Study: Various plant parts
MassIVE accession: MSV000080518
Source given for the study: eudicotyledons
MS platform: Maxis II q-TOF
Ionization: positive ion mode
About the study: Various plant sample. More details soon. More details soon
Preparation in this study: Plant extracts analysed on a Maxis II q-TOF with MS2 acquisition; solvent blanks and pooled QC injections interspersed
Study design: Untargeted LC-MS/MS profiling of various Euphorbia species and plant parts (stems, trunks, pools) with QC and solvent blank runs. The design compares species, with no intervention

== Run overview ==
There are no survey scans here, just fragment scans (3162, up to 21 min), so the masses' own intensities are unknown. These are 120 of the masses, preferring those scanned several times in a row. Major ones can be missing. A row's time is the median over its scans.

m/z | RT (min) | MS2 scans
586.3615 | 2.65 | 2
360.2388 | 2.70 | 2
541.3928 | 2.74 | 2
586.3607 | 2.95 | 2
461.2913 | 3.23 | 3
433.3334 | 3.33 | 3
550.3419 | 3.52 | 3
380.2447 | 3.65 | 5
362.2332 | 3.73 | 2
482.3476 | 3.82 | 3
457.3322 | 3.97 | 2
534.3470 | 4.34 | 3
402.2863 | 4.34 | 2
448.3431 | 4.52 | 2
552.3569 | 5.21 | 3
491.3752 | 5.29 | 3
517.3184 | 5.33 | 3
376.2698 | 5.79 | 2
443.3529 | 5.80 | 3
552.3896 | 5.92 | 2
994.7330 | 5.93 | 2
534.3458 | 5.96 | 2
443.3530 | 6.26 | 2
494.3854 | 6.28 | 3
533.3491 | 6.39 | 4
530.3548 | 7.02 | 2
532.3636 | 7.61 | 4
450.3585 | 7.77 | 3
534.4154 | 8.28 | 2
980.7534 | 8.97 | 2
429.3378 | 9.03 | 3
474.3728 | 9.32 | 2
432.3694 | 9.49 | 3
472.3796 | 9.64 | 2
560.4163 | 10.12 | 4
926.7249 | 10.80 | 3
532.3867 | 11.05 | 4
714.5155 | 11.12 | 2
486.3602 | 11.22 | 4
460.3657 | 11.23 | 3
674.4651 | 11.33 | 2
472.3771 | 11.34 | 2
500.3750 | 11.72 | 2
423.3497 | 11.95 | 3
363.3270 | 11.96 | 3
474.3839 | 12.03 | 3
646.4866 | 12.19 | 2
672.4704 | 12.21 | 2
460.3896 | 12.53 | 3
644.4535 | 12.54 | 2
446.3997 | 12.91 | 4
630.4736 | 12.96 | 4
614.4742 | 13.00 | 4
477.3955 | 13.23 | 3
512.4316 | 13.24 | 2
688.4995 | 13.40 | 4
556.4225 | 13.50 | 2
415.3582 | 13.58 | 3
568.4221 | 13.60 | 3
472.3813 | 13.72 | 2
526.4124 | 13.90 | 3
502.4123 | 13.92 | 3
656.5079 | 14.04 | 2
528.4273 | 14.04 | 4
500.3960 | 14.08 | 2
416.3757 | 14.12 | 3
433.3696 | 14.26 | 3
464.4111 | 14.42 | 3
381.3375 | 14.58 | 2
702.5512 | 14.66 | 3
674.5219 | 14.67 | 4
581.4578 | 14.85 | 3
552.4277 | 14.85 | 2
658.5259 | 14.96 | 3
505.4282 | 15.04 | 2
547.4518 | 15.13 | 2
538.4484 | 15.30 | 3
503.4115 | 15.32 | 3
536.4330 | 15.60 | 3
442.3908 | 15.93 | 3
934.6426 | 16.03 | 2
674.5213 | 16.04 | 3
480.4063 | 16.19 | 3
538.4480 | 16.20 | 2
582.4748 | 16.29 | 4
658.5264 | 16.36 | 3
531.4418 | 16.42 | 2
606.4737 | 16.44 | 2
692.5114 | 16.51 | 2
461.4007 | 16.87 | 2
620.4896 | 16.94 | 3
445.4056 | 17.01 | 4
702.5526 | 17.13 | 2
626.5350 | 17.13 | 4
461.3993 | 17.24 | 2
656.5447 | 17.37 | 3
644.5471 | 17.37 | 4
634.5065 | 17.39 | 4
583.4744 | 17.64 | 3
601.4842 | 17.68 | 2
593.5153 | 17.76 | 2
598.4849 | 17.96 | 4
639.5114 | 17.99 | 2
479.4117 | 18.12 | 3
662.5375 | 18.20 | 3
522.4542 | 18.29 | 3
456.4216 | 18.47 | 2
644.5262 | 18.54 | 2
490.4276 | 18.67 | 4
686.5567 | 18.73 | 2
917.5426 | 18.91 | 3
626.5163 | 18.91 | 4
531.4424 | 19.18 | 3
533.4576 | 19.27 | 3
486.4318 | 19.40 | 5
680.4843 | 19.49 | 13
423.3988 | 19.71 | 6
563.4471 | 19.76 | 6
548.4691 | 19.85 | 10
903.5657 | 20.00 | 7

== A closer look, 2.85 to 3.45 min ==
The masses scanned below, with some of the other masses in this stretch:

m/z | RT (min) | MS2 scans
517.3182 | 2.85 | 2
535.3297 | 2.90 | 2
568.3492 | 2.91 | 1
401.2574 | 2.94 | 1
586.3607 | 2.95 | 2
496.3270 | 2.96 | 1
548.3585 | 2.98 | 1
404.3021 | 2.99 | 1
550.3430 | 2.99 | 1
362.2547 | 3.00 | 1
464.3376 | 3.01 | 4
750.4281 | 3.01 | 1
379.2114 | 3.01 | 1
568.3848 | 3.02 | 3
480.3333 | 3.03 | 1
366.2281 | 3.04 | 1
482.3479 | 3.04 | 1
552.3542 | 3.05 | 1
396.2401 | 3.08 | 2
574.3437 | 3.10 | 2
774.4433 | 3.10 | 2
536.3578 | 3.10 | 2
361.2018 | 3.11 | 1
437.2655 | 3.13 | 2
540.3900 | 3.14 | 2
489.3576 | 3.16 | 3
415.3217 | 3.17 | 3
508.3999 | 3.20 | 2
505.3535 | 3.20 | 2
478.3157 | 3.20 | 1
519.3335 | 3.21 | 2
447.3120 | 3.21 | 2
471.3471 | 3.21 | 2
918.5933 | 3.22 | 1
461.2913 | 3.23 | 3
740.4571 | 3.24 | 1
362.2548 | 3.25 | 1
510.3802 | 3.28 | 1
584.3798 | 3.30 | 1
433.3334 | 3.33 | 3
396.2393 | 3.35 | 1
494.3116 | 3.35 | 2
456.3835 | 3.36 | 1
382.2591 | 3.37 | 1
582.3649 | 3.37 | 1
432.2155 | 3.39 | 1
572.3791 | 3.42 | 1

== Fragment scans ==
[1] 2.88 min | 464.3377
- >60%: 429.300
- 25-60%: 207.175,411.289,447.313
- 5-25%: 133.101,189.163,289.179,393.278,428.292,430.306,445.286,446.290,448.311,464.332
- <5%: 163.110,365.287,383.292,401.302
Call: C27H46NO5+; most likely C27H42O5 as [M+NH4]+. No structure assigned.
Peak assignments:
  189.163: C14H21+
  207.175: C14H23O+
  365.287: C26H37O+
  393.278: C27H37O2+
  411.289: C27H39O3+ loss of 2 H2O + NH3
  429.300: C27H41O4+ loss of H2O + NH3
  447.313: C27H43O5+ loss of NH3

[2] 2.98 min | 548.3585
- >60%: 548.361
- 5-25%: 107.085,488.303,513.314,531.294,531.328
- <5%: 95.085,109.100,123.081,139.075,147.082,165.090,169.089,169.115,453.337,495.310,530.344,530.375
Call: Fragments with one fitting formula: 123.081 C8H11O+.

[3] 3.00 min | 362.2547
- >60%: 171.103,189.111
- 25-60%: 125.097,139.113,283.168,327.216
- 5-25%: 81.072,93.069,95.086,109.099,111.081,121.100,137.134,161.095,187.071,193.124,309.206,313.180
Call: Best ion formula, uncertain: C18H36NO6+.

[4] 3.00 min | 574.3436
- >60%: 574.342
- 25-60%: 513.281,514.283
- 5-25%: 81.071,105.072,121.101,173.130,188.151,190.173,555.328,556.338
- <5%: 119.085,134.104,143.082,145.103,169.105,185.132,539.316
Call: Fragments with one fitting formula: 145.103 C11H13+, 81.071 C6H9+.

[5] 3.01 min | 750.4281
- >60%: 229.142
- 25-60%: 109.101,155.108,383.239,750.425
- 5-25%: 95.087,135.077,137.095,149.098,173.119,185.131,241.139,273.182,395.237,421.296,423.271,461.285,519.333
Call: Fragments with one fitting formula: 95.087 C7H11+.

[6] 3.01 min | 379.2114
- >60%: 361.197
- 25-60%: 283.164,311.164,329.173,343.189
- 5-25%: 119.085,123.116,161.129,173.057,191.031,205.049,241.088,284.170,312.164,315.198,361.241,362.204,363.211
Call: C21H31O6+; most likely C21H30O6 as [M+H]+. No structure assigned.

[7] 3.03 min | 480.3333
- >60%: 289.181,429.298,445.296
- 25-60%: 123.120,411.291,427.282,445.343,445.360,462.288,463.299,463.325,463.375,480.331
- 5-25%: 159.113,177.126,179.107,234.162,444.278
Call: Best ion formula, uncertain: C27H46NO6+.

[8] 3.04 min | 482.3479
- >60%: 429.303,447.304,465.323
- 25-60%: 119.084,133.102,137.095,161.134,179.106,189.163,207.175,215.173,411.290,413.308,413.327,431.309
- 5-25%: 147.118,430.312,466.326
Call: Mass differences fit NH3 to 465.323.

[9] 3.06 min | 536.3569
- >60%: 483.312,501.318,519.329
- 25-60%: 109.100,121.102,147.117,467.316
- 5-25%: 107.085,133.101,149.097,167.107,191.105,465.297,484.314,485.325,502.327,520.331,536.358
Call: C30H50NO7+; most likely C30H46O7 as [M+NH4]+. No structure assigned.

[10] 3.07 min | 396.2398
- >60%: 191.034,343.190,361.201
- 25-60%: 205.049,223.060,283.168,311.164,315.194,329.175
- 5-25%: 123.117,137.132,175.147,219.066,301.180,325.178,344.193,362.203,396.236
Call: Elutes with scan 6, and the two masses fit one molecule, C21H30O6, as [M+H]+ there and [M+NH4]+ here. That would make the ion C21H34NO6+.
Peak assignments:
  191.034: C10H7O4+
  205.049: C11H9O4+
  223.060: C11H11O5+ loss of C10H23NO
  283.168: C19H23O2+
  301.180: C19H25O3+
  311.164: C20H23O3+
  329.175: C20H25O4+
  343.190: C21H27O4+ loss of 2 H2O + NH3
  361.201: C21H29O5+ loss of H2O + NH3
  396.236: precursor

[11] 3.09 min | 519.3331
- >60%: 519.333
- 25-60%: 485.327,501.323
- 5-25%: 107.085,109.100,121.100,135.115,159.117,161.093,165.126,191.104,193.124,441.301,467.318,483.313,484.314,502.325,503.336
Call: Ion formula C30H47O7+; adduct and structure open. This ion alone may not settle the call.

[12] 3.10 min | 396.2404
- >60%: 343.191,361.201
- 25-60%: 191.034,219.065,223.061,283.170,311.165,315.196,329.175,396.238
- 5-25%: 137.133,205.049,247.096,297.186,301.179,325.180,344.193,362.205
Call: Appears at about the same time as scan 6, and the two masses fit one molecule, C21H30O6, as [M+H]+ there and [M+NH4]+ here. That would make the ion C21H34NO6+.
Peak assignments:
  137.133: C10H17+
  191.034: C10H7O4+
  205.049: C11H9O4+
  223.061: C11H11O5+ loss of C10H23NO
  283.170: C19H23O2+
  297.186: C20H25O2+
  311.165: C20H23O3+
  315.196: C20H27O3+
  325.180: C21H25O3+
  329.175: C20H25O4+
  343.191: C21H27O4+ loss of 2 H2O + NH3
  361.201: C21H29O5+ loss of H2O + NH3
  396.238: precursor

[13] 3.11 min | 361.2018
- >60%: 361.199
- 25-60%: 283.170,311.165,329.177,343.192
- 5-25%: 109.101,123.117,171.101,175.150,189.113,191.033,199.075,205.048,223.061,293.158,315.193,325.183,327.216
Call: Mass differences fit H2O to 343.192, CH4O to 329.177, H2S to 327.216. Fragments with one fitting formula: 109.101 C8H13+.

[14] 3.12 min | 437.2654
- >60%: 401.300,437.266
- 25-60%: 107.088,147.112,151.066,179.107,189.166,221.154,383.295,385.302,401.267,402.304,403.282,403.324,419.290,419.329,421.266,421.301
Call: Best ion formula, uncertain: C23H37N2O6+. This ion alone may not settle the call. Some main peaks are unassigned, so the spectrum may be mixed.

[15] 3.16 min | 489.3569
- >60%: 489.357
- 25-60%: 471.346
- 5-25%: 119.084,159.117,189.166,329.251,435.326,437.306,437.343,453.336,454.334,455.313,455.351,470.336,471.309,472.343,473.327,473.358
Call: Best ion formula, uncertain: C30H49O5+.
Peak assignments:
  189.166: C14H21+
  329.251: C22H33O2+ loss of C8H16O3
  435.326: C30H43O2+ loss of 3 H2O
  437.306: C29H41O3+
  453.336: C30H45O3+ loss of 2 H2O
  471.346: C30H47O4+ loss of H2O
  473.327: C29H45O5+ loss of CH4
  489.357: precursor

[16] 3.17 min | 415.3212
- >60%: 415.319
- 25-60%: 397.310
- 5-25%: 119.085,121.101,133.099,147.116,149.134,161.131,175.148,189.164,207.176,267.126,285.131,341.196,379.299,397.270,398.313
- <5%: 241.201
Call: Mass differences fit H2O to 397.310, 2 H2O to 379.299. Candidate ion formulas, none certain: C27H43O3+, score 0.93. If C27H43O3+: assigned ions: 397.310 C27H41O2+, 379.299 C27H39O+, 207.176 C14H23O+, 189.164 C14H21+, 119.085 C9H11+. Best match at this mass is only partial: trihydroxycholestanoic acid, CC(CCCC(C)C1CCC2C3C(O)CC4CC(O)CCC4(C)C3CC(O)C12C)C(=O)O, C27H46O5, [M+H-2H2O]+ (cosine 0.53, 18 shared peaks).

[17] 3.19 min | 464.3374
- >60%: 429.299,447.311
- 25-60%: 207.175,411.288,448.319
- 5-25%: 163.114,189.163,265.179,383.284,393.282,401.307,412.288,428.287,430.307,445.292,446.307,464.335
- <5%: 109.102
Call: C27H46NO5+; most likely C27H42O5 as [M+NH4]+. No structure assigned.
Peak assignments:
  109.102: C8H13+
  189.163: C14H21+
  207.175: C14H23O+
  393.282: C27H37O2+
  401.307: C26H41O3+ loss of CH5NO2
  412.288: C26H38NO3+
  429.299: C27H41O4+ loss of H2O + NH3
  430.307: C27H42O4+•
  447.311: C27H43O5+ loss of NH3
  448.319: C27H44O5+•
  464.335: precursor

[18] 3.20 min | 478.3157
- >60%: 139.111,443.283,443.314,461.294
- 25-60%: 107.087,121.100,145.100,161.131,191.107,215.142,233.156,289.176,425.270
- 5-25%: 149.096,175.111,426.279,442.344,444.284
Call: Best ion formula, uncertain: C27H44NO6+.
Peak assignments:
  149.096: C10H13O+
  175.111: C12H15O+
  191.107: C12H15O2+
  233.156: C15H21O2+
  425.270: C27H37O4+ loss of 2 H2O + NH3
  426.279: C27H38O4+•
  443.283: C27H39O5+ loss of H2O + NH3
  461.294: C27H41O6+ loss of NH3

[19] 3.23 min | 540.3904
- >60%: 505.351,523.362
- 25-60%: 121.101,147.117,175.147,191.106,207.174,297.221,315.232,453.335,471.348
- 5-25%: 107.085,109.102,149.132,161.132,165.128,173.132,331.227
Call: C30H54NO7+; most likely C30H50O7 as [M+NH4]+. No structure assigned.
Peak assignments:
  107.085: C8H11+
  109.102: C8H13+
  165.128: C11H17O+
  173.132: C13H17+
  191.106: C12H15O2+
  505.351: C30H49O6+ loss of H2O + NH3
  523.362: C30H51O7+ loss of NH3

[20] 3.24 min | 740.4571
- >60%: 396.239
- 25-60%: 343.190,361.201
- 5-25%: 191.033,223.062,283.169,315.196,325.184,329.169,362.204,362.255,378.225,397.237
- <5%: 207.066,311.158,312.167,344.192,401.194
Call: Candidate ion formulas, none certain: C39H66NO12+, score 0.11; C37H67NNaO12+, score 0.10.

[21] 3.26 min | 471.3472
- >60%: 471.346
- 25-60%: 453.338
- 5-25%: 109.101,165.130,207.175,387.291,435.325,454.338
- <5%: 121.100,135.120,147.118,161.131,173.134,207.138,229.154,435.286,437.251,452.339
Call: Ion formula C30H47O4+; adduct and structure open.
Peak assignments:
  109.101: C8H13+
  173.134: C13H17+
  207.138: C13H19O2+
  207.175: C14H23O+
  387.291: C25H39O3+ loss of C5H8O
  435.325: C30H43O2+ loss of 2 H2O
  453.338: C30H45O3+ loss of H2O
  471.346: precursor

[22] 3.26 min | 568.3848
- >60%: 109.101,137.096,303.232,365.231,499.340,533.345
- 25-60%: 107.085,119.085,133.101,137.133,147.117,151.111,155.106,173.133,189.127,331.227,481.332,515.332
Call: C31H54NO8+; most likely C31H50O8 as [M+NH4]+. No structure assigned.
Peak assignments:
  109.101: C8H13+
  119.085: C9H11+
  137.096: C9H13O+
  137.133: C10H17+
  151.111: C10H15O+
  155.106: C9H15O2+
  173.133: C13H17+
  303.232: C20H31O2+
  331.227: C21H31O3+
  365.231: C21H33O5+

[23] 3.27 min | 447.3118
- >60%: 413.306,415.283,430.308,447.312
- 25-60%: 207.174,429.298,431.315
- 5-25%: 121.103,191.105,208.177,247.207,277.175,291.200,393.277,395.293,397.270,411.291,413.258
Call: Ion formula C27H43O5+; adduct and structure open.
Peak assignments:
  207.174: C14H23O+
  247.207: C17H27O+
  411.291: C27H39O3+ loss of 2 H2O
  415.283: C26H39O4+ loss of CH4O
  430.308: C27H42O4+•
  447.312: precursor

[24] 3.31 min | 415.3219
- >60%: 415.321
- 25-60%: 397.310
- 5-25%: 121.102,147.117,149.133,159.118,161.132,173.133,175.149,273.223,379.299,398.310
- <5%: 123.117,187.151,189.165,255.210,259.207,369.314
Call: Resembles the [M+H]+ spectrum of 9-acetyl-17-hydroxy-10,14-dimethyl-20-oxahexacyclo[11.9.0.0<2,10>.0<4,9>.0<14, 19>.0<19,21>]docosane (CC(=O)C12CCCCC1CC1C3CC4OC45CC(O)CCC5(C)C3CCC12C, m/z 387.2894); the precursor differs by +C2H4. So [M+H]+ of C27H42O3. The formula is firmer than the structure.
Peak assignments:
  173.133: C13H17+
  189.165: C14H21+
  379.299: C27H39O+ loss of 2 H2O
  397.310: C27H41O2+ loss of H2O
  415.321: precursor

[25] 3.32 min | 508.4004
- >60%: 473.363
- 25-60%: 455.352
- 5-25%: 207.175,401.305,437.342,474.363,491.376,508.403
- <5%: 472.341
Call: C30H54NO5+; most likely C30H50O5 as [M+NH4]+. No structure assigned.
Peak assignments:
  207.175: C14H23O+
  437.342: C30H45O2+
  455.352: C30H47O3+ loss of 2 H2O + NH3
  473.363: C30H49O4+ loss of H2O + NH3
  491.376: C30H51O5+ loss of NH3
  508.403: precursor

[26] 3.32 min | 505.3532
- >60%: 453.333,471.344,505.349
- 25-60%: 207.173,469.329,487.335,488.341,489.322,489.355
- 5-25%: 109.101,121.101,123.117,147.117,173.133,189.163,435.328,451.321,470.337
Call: Mass differences fit 3 H2O to 451.321. Fragments with one fitting formula: 173.133 C13H17+.

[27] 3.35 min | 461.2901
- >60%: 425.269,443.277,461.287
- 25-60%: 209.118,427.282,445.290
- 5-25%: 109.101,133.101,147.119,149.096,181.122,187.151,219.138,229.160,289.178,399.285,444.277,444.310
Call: Mass differences fit 2 H2O to 425.269. Fragments with one fitting formula: 109.101 C8H13+.

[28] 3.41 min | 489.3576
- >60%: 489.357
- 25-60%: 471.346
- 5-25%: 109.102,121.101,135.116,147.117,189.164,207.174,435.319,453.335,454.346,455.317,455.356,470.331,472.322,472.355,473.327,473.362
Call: Ion formula C30H49O5+; adduct and structure open.
Peak assignments:
  109.102: C8H13+
  189.164: C14H21+
  207.174: C14H23O+
  454.346: C30H46O3+•
  455.317: C29H43O4+
  471.346: C30H47O4+ loss of H2O
  472.355: C30H48O4+•
  473.327: C29H45O5+ loss of CH4
  489.357: precursor

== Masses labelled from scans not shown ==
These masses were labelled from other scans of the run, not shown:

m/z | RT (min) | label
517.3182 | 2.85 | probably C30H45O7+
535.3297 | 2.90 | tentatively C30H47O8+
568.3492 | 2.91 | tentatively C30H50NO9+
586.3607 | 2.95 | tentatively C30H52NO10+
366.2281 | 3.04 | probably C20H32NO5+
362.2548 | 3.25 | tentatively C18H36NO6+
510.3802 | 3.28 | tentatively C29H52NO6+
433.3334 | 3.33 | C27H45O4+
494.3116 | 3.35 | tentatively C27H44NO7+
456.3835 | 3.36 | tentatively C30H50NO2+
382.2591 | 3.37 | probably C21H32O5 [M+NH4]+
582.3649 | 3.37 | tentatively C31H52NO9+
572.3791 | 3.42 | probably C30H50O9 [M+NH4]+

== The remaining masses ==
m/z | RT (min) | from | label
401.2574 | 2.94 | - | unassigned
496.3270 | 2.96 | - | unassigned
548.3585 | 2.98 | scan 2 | unassigned
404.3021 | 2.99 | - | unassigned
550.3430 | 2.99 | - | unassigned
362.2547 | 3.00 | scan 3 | tentatively C18H36NO6+
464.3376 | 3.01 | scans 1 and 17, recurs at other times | probably C27H42O5 [M+NH4]+ (perhaps background, or a peak's tail)
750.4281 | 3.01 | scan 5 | unassigned
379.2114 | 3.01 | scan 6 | probably C21H30O6 [M+H]+
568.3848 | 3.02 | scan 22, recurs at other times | probably C31H50O8 [M+NH4]+ (perhaps background, or a peak's tail)
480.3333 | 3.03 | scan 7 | tentatively C27H46NO6+
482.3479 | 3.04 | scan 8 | unassigned
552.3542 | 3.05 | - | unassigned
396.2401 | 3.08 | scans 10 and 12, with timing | probably [M+NH4]+ of the molecule that gives 379.2114 (C21H30O6)
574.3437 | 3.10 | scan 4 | unassigned
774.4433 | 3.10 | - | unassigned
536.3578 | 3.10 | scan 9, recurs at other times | probably C30H46O7 [M+NH4]+ (perhaps background, or a peak's tail)
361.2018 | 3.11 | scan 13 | unassigned
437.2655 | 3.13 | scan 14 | tentatively C23H37N2O6+ (the spectrum may be mixed)
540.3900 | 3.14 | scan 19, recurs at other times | probably C30H50O7 [M+NH4]+ (perhaps background, or a peak's tail)
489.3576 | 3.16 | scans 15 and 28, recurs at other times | tentatively C30H49O5+ (perhaps background, or a peak's tail)
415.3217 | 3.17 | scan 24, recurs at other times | probably C27H42O3 [M+H]+ (perhaps background, or a peak's tail)
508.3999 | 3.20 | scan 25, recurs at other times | probably C30H50O5 [M+NH4]+ (perhaps background, or a peak's tail)
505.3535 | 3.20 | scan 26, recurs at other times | unassigned (perhaps background, or a peak's tail)
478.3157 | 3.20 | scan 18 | tentatively C27H44NO6+
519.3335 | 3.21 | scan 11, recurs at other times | probably C30H47O7+ (perhaps background, or a peak's tail)
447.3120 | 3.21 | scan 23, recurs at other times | C27H43O5+ (perhaps background, or a peak's tail)
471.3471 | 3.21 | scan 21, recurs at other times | C30H47O4+ (perhaps background, or a peak's tail)
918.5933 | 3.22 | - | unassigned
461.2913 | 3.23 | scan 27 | unassigned
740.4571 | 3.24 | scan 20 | unassigned
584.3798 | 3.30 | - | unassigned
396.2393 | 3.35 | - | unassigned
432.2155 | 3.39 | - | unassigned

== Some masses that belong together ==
- At 3.01 min, 2 masses probably come from one molecule, C21H30O6: 379.2114 [M+H]+ and 396.2401 [M+NH4]+.